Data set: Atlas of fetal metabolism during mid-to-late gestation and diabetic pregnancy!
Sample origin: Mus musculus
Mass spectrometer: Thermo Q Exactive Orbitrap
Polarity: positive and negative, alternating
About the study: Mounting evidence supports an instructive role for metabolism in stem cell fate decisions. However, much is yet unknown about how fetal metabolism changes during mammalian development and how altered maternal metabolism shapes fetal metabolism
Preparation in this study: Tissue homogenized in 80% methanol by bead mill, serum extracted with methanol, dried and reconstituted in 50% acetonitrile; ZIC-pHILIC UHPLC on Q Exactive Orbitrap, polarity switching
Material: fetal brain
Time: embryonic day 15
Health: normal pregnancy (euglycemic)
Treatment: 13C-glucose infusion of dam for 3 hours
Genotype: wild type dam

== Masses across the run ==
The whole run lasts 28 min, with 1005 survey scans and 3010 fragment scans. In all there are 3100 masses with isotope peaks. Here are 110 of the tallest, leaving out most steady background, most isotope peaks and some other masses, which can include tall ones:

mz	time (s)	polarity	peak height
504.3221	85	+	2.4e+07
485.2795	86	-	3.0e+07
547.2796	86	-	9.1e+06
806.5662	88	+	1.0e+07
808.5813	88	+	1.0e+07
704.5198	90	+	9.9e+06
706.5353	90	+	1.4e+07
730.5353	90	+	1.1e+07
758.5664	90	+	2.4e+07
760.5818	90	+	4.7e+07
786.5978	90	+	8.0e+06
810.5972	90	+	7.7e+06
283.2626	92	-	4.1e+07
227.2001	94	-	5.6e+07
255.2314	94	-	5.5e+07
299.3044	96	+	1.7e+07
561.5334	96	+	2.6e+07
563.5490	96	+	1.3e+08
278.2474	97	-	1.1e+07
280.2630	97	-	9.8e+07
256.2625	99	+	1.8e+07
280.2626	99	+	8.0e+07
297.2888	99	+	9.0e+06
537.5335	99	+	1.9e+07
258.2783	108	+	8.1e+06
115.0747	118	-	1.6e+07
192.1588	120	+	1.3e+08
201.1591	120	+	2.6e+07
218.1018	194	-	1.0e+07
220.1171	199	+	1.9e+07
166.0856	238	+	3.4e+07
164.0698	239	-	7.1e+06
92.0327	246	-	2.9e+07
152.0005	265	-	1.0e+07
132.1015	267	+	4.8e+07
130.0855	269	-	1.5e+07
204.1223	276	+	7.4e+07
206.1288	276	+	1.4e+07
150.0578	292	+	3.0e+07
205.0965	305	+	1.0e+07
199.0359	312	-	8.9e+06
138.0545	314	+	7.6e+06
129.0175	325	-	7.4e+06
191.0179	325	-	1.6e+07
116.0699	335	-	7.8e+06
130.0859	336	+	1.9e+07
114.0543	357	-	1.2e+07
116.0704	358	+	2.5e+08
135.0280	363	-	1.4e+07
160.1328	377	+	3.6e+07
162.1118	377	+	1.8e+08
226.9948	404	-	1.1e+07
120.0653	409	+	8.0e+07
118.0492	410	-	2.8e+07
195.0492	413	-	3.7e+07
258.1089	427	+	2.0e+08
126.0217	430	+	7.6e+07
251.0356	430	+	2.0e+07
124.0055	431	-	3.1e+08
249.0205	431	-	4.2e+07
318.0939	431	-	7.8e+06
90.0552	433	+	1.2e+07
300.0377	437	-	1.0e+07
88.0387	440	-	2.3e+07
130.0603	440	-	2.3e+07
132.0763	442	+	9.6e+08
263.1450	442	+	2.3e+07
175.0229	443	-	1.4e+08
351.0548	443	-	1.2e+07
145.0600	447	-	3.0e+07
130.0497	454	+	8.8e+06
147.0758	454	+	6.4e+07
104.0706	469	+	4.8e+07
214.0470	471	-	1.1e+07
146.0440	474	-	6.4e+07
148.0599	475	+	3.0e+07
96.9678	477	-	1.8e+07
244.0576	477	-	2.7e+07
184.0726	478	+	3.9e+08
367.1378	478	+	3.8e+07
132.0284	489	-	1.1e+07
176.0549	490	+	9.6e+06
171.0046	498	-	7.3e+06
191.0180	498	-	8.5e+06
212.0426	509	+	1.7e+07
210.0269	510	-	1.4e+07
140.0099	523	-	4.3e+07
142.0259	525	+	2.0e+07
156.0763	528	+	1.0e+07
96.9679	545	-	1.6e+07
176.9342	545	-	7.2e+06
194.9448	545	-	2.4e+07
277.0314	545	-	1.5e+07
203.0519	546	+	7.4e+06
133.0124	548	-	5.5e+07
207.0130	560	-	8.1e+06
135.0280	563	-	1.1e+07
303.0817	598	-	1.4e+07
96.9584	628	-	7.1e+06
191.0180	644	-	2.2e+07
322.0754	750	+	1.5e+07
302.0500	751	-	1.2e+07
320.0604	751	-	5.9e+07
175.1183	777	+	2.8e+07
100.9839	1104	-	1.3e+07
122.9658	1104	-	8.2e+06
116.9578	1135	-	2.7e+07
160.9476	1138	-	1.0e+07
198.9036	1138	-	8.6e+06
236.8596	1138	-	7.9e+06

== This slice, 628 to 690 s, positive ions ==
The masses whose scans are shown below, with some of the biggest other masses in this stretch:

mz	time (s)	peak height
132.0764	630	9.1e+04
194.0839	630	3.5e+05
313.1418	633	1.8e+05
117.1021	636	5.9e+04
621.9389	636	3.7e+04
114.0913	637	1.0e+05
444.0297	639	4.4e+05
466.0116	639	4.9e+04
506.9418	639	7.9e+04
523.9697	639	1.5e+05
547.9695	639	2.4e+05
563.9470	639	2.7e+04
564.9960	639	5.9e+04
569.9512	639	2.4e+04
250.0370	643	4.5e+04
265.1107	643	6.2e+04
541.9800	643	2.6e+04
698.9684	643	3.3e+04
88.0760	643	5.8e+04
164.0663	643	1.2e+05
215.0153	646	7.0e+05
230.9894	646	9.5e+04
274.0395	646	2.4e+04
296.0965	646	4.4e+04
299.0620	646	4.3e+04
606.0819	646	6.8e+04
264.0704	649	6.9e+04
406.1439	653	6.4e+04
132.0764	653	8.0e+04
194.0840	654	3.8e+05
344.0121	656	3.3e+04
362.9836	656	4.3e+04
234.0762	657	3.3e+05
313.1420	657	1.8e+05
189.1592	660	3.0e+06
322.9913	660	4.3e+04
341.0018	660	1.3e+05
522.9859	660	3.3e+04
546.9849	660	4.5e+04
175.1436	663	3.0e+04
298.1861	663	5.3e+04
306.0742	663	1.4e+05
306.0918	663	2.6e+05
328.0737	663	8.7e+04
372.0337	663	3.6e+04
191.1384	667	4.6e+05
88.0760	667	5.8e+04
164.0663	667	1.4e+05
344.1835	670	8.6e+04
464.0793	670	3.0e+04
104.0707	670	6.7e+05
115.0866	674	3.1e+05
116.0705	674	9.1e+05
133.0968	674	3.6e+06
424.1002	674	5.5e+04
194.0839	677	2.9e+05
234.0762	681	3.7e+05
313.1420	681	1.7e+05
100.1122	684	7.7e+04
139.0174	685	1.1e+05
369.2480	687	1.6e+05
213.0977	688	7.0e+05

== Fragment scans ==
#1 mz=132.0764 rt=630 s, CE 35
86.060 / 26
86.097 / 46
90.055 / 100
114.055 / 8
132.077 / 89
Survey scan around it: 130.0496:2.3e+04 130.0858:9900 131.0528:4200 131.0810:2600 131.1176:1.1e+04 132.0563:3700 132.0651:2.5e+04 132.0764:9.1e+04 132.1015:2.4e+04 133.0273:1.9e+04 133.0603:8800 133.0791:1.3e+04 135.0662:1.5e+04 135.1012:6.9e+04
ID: [M+H]+ of C4H9N3O2; best candidate, uncertain: Creatine, CN(CC(=O)O)C(=N)N. Likely class: Carboxylic acids and derivatives.
Fragment ions: 132.077: C4H10N3O2+ precursor | 90.055: C3H8NO2+ (CH2N2 lost)
Chance of each structure for C4H9N3O2 [M+H]+: Creatine, CN(CC(=O)O)C(=N)N 0.67 | not listed 0.33

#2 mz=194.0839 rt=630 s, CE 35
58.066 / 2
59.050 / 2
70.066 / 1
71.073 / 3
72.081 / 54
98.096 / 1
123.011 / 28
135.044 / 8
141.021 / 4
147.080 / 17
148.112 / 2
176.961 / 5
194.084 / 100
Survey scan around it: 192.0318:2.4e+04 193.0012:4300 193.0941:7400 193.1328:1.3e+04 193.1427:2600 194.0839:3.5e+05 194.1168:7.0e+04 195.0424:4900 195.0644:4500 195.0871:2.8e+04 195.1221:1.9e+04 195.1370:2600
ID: Best ion formula, uncertain: C7H16NO3S+.
Fragment ions: 194.084: C7H16NO3S+ precursor | 123.011: C3H7O3S+ (C4H9N lost) | 72.081: C4H10N+ | 58.066: C3H8N+

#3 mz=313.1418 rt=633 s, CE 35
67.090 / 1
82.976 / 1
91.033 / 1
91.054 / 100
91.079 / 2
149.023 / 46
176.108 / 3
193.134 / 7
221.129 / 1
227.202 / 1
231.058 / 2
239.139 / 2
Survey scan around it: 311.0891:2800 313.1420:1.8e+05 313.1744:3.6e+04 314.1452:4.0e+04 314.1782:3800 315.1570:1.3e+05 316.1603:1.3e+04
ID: Likely Benzyl butyl phthalate, CCCCOC(=O)c1ccccc1C(=O)OCc1ccccc1 or a close isomer (C19H20O4, [M+H]+). Likely class: Benzene and substituted derivatives.
Fragment ions: 149.023: C8H5O3+ | 91.054: C7H7+

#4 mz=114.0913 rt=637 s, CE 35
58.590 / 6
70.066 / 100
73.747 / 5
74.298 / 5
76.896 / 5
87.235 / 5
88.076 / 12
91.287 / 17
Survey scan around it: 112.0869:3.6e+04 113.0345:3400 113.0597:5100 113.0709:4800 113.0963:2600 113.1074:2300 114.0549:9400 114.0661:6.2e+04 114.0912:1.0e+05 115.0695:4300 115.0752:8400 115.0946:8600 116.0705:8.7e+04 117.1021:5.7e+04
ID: Ion C6H12NO+, likely [M+H]+ of C6H11NO; structure open.
Fragment ions: 88.076: C4H10NO+ (C2H2 lost) | 70.066: C4H8N+ (C2H4O lost)
Chance of each structure for C6H11NO [M+H]+: 2,4,5-trimethyl-2,5-dihydro-1,3-oxazole, CC1=NC(C)OC1C 0.26 | not listed 0.74

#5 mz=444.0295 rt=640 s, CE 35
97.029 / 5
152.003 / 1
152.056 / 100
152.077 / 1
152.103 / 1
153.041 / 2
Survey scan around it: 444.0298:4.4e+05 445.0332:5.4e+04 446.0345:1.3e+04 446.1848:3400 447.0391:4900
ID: Tentatively Guanosine diphosphate, Nc1nc(=O)c2ncn(C3OC(COP(=O)(O)OP(=O)(O)O)C(O)C3O)c2[nH]1 or a related isomer (C10H15N5O11P2, [M+H]+). Likely class: Purine nucleotides.
Fragment ions: 97.029: C5H5O2+
Chance of each structure for C10H15N5O11P2 [M+H]+: Guanosine diphosphate, Nc1nc(=O)c2ncn(C3OC(COP(=O)(O)OP(=O)(O)O)C(O)C3O)c2[nH]1 0.50 | not listed 0.50

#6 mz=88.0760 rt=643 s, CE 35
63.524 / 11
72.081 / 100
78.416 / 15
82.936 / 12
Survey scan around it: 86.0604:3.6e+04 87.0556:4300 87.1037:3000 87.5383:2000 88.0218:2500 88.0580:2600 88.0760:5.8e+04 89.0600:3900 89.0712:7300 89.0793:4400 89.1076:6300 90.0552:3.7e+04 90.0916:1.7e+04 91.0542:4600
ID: Composition C4H10NO+; not identified further. This scan alone may not settle the call.

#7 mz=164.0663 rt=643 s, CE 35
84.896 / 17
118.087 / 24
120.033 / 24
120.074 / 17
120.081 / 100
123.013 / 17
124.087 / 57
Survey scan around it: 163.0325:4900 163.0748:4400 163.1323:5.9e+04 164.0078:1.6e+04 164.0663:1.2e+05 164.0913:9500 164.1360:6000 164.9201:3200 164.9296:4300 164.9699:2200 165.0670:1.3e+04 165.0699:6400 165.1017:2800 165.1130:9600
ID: Unknown.

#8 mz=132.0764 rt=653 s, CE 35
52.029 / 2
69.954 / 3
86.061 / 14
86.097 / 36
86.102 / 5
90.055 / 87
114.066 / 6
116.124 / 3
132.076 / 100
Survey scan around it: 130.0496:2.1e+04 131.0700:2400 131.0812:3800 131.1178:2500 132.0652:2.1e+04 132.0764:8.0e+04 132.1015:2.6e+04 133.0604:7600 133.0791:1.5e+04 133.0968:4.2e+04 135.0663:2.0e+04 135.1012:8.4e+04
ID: Low-mass fragments fit 90.055 C3H8NO2+, 86.061 C4H8NO+.

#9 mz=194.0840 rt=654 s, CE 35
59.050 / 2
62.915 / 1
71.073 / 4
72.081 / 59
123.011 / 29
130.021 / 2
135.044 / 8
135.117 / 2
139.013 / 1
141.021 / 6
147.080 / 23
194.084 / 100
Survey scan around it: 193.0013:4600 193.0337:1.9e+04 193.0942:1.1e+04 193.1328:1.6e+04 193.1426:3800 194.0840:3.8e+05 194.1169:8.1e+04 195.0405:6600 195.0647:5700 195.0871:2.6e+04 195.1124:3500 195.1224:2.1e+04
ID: Best ion formula, uncertain: C7H16NO3S+.
Fragment ions: 194.084: C7H16NO3S+ precursor | 123.011: C3H7O3S+ (C4H9N lost) | 72.081: C4H10N+

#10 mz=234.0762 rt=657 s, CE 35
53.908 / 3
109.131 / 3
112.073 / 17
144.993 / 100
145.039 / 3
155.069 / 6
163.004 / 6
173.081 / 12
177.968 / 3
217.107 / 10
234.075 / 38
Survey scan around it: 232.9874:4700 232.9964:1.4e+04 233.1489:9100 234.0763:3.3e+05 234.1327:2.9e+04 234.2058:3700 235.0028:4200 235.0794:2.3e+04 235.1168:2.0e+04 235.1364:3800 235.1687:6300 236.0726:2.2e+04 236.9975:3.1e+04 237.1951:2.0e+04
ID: [M+Na]+ of C7H17NO4S; best candidate, uncertain: C[N+](C)(CCO)CCCS(=O)(=O)[O-]. Likely class: Organic sulfonic acids and derivatives.
Fragment ions: 234.075: C7H17NNaO4S+ precursor | 163.004: C3H8NaO4S+ (C4H9N lost) | 144.993: C3H6NaO3S+ (C4H11NO lost) | 112.073: C4H11NNaO+
Chance of each structure for C7H17NO4S [M+Na]+: C[N+](C)(CCO)CCCS(=O)(=O)[O-] 0.59 | not listed 0.41

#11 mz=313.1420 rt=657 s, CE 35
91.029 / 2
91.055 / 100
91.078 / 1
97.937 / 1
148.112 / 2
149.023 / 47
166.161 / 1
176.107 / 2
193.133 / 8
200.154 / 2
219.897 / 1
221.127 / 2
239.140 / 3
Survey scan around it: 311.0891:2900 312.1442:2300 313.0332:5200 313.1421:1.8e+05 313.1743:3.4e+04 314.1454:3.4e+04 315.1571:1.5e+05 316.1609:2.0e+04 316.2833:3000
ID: Likely Benzyl butyl phthalate, CCCCOC(=O)c1ccccc1C(=O)OCc1ccccc1 or a close isomer (C19H20O4, [M+H]+). Likely class: Benzene and substituted derivatives.
Fragment ions: 149.023: C8H5O3+ | 91.055: C7H7+

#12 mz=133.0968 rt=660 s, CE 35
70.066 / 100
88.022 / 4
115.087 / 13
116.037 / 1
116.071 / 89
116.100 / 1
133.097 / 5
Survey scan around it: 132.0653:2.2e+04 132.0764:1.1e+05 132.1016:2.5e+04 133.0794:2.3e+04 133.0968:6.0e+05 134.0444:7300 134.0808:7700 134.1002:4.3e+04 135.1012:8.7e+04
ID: Likely Ornithine, NCCCC(N)C(=O)O (C5H12N2O2, [M+H]+). Likely class: Carboxylic acids and derivatives.
Fragment ions: 133.097: C5H13N2O2+ precursor | 116.071: C5H10NO2+ (NH3 lost) | 115.087: C5H11N2O+ (H2O lost) | 70.066: C4H8N+ (CH5NO2 lost)
Chance of each structure for C5H12N2O2 [M+H]+: Ornithine, NCCCC(N)C(=O)O 0.83 | not listed 0.17

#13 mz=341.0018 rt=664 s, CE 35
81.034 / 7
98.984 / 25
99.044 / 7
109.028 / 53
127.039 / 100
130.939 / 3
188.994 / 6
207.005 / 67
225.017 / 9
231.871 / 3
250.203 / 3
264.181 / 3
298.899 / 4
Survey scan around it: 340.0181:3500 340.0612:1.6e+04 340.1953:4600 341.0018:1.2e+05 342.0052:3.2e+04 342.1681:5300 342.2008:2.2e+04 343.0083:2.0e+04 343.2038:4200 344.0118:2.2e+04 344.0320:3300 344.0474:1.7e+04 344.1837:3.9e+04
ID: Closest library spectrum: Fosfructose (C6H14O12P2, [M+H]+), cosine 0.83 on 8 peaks; too weak to name it. Low-mass fragments fit 81.034 C5H5O+.

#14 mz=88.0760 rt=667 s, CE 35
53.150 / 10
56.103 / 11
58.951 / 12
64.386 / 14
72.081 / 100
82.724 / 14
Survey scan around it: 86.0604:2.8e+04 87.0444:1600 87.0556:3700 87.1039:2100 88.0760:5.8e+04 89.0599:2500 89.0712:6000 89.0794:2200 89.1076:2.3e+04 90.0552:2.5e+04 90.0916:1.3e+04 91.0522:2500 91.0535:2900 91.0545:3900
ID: Composition C4H10NO+; not identified further. This scan alone may not settle the call.

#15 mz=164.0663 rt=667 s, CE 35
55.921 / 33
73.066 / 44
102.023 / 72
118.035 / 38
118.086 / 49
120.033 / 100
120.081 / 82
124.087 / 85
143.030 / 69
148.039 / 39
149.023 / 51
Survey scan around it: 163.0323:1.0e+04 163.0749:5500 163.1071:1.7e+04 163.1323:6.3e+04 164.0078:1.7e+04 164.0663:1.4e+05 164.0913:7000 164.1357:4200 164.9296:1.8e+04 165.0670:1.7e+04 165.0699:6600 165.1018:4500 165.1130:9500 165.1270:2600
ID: Likely magnesium adduct ion: MgC6H10N3O+. This scan alone may not settle the call.

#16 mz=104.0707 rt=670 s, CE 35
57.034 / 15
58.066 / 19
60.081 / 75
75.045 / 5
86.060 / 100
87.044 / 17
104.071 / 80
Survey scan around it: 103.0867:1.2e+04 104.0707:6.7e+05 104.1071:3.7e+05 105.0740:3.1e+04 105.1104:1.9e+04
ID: Likely 3-aminoisobutanoic acid, CC(CN)C(=O)O (C4H9NO2, [M+H]+). Likely class: Carboxylic acids and derivatives.
Fragment ions: 104.071: C4H10NO2+ precursor | 87.044: C4H7O2+ (NH3 lost) | 86.060: C4H8NO+ (H2O lost) | 75.045: C3H7O2+ (CH3N lost) | 60.081: C3H10N+ (CO2 lost) | 58.066: C3H8N+ (CH2O2 lost) | 57.034: C3H5O+ (CH5NO lost)
Chance of each structure for C4H9NO2 [M+H]+: 3-aminoisobutanoic acid, CC(CN)C(=O)O 0.73 | not listed 0.27

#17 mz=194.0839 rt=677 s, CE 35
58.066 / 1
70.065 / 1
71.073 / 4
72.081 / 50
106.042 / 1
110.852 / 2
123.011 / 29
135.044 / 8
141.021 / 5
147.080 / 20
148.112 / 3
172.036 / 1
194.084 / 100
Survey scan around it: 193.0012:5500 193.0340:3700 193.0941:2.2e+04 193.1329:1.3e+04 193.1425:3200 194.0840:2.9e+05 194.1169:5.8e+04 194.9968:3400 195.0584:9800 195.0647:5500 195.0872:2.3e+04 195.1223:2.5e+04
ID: Best ion formula, uncertain: C7H16NO3S+.
Fragment ions: 194.084: C7H16NO3S+ precursor | 123.011: C3H7O3S+ (C4H9N lost) | 72.081: C4H10N+

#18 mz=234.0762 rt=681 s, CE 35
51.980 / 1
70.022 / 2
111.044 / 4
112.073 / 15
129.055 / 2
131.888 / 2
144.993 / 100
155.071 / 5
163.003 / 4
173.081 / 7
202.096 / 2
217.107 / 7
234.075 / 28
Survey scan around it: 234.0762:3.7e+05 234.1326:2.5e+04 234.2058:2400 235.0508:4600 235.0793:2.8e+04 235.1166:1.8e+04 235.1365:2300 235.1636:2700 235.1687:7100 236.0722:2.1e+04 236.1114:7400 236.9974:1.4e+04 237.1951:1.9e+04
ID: [M+Na]+ of C7H17NO4S; best candidate, uncertain: C[N+](C)(CCO)CCCS(=O)(=O)[O-]. Likely class: Organic sulfonic acids and derivatives.
Fragment ions: 234.075: C7H17NNaO4S+ precursor | 144.993: C3H6NaO3S+ (C4H11NO lost) | 112.073: C4H11NNaO+ | 111.044: C6H7O2+
Chance of each structure for C7H17NO4S [M+Na]+: C[N+](C)(CCO)CCCS(=O)(=O)[O-] 0.59 | not listed 0.41

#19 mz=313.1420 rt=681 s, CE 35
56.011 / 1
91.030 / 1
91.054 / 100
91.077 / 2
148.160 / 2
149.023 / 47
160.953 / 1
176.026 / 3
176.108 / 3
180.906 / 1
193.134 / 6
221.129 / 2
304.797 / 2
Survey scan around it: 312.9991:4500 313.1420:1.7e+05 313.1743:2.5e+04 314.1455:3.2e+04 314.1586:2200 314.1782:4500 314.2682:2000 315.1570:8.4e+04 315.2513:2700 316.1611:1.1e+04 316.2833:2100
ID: Likely Benzyl butyl phthalate, CCCCOC(=O)c1ccccc1C(=O)OCc1ccccc1 or a close isomer (C19H20O4, [M+H]+). Likely class: Benzene and substituted derivatives.
Fragment ions: 149.023: C8H5O3+ | 91.054: C7H7+

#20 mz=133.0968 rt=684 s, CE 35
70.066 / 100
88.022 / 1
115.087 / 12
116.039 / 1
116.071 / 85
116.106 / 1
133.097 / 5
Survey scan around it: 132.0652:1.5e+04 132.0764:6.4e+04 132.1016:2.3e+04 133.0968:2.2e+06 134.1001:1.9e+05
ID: Likely Ornithine, NCCCC(N)C(=O)O (C5H12N2O2, [M+H]+). Likely class: Carboxylic acids and derivatives.
Fragment ions: 133.097: C5H13N2O2+ precursor | 116.071: C5H10NO2+ (NH3 lost) | 115.087: C5H11N2O+ (H2O lost) | 70.066: C4H8N+ (CH5NO2 lost)
Chance of each structure for C5H12N2O2 [M+H]+: Ornithine, NCCCC(N)C(=O)O 0.83 | not listed 0.17

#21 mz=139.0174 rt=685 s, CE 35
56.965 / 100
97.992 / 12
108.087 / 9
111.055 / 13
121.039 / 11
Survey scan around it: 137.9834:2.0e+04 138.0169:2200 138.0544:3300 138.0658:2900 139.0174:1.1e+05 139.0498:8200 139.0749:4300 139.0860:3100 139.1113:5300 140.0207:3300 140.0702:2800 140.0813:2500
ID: Likely calcium adduct ion: CaC4H7N2O+. This scan alone may not settle the call.

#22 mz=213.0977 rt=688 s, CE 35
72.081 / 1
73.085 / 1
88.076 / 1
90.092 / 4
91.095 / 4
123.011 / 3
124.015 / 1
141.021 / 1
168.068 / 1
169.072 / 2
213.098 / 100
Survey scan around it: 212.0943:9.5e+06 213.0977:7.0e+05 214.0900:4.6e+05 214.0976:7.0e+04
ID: Composition C7H18NO4S+; not identified further. Likely class: Organic sulfonic acids and derivatives. What was isolated is the M+1 isotope of that ion.

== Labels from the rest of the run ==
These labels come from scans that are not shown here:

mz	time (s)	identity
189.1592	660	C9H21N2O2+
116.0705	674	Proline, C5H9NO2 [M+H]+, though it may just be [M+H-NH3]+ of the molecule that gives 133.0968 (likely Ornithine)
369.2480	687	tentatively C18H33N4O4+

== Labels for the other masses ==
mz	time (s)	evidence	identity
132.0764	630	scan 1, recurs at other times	tentatively Creatine, C4H9N3O2 [M+H]+ (perhaps background, or a peak's tail)
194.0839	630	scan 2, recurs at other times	tentatively C7H16NO3S+ (perhaps background, or a peak's tail)
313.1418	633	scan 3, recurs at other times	likely Benzyl butyl phthalate or an isomer, C19H20O4 [M+H]+, usually a lab contaminant (perhaps background, or a peak's tail)
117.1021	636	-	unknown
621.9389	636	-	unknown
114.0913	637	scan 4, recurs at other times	probably C6H11NO [M+H]+ (perhaps background, or a peak's tail)
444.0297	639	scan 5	tentatively Guanosine diphosphate or an isomer, C10H15N5O11P2 [M+H]+
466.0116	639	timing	probably [M+Na]+ of the molecule that gives 444.0297 (tentatively Guanosine diphosphate or an isomer)
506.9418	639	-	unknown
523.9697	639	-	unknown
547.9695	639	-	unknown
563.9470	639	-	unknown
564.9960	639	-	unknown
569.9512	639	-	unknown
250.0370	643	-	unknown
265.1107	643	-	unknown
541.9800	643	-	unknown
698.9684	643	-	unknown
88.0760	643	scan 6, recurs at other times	probably C4H10NO+ (perhaps background, or a peak's tail)
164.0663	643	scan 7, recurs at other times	unknown (perhaps background, or a peak's tail)
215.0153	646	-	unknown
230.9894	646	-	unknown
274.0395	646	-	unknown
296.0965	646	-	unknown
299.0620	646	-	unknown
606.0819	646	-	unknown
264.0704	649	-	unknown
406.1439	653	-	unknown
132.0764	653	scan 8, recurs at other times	unknown (perhaps background, or a peak's tail)
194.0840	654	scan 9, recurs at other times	tentatively C7H16NO3S+ (perhaps background, or a peak's tail)
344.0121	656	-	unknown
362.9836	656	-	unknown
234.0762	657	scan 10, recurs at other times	tentatively C[N+](C)(CCO)CCCS(=O)(=O)[O-], C7H17NO4S [M+Na]+, usually a lab contaminant (perhaps background, or a peak's tail)
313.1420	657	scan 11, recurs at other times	likely Benzyl butyl phthalate or an isomer, C19H20O4 [M+H]+, usually a lab contaminant (perhaps background, or a peak's tail)
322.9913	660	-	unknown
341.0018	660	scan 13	unknown
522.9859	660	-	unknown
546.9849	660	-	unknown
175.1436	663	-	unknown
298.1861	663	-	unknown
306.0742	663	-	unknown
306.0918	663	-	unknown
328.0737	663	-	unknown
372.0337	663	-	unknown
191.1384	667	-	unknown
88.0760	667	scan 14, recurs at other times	probably C4H10NO+ (perhaps background, or a peak's tail)
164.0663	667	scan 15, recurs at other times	probably a magnesium adduct ion (perhaps background, or a peak's tail)
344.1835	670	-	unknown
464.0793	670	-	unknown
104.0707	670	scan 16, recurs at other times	likely 3-aminoisobutanoic acid, C4H9NO2 [M+H]+ (perhaps background, or a peak's tail)
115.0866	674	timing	probably [M+H-H2O]+ of the molecule that gives 133.0968 (likely Ornithine)
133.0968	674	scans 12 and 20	likely Ornithine, C5H12N2O2 [M+H]+
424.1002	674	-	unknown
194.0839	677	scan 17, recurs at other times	tentatively C7H16NO3S+ (perhaps background, or a peak's tail)
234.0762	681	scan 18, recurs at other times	tentatively C[N+](C)(CCO)CCCS(=O)(=O)[O-], C7H17NO4S [M+Na]+, usually a lab contaminant (perhaps background, or a peak's tail)
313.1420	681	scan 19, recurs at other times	likely Benzyl butyl phthalate or an isomer, C19H20O4 [M+H]+, usually a lab contaminant (perhaps background, or a peak's tail)
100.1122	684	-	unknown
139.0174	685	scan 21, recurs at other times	probably a calcium adduct ion (perhaps background, or a peak's tail)
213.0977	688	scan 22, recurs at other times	perhaps an isotope peak of C7H18NO4S+ (perhaps background, or a peak's tail)

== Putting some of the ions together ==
- At 639 s, 2 masses probably come from one molecule, tentatively Guanosine diphosphate or an isomer (C10H15N5O11P2): 444.0297 [M+H]+ and 466.0116 [M+Na]+.
- At 674 s, 2 masses probably come from one molecule, likely Ornithine (C5H12N2O2): 133.0968 [M+H]+ and 115.0866 [M+H-H2O]+.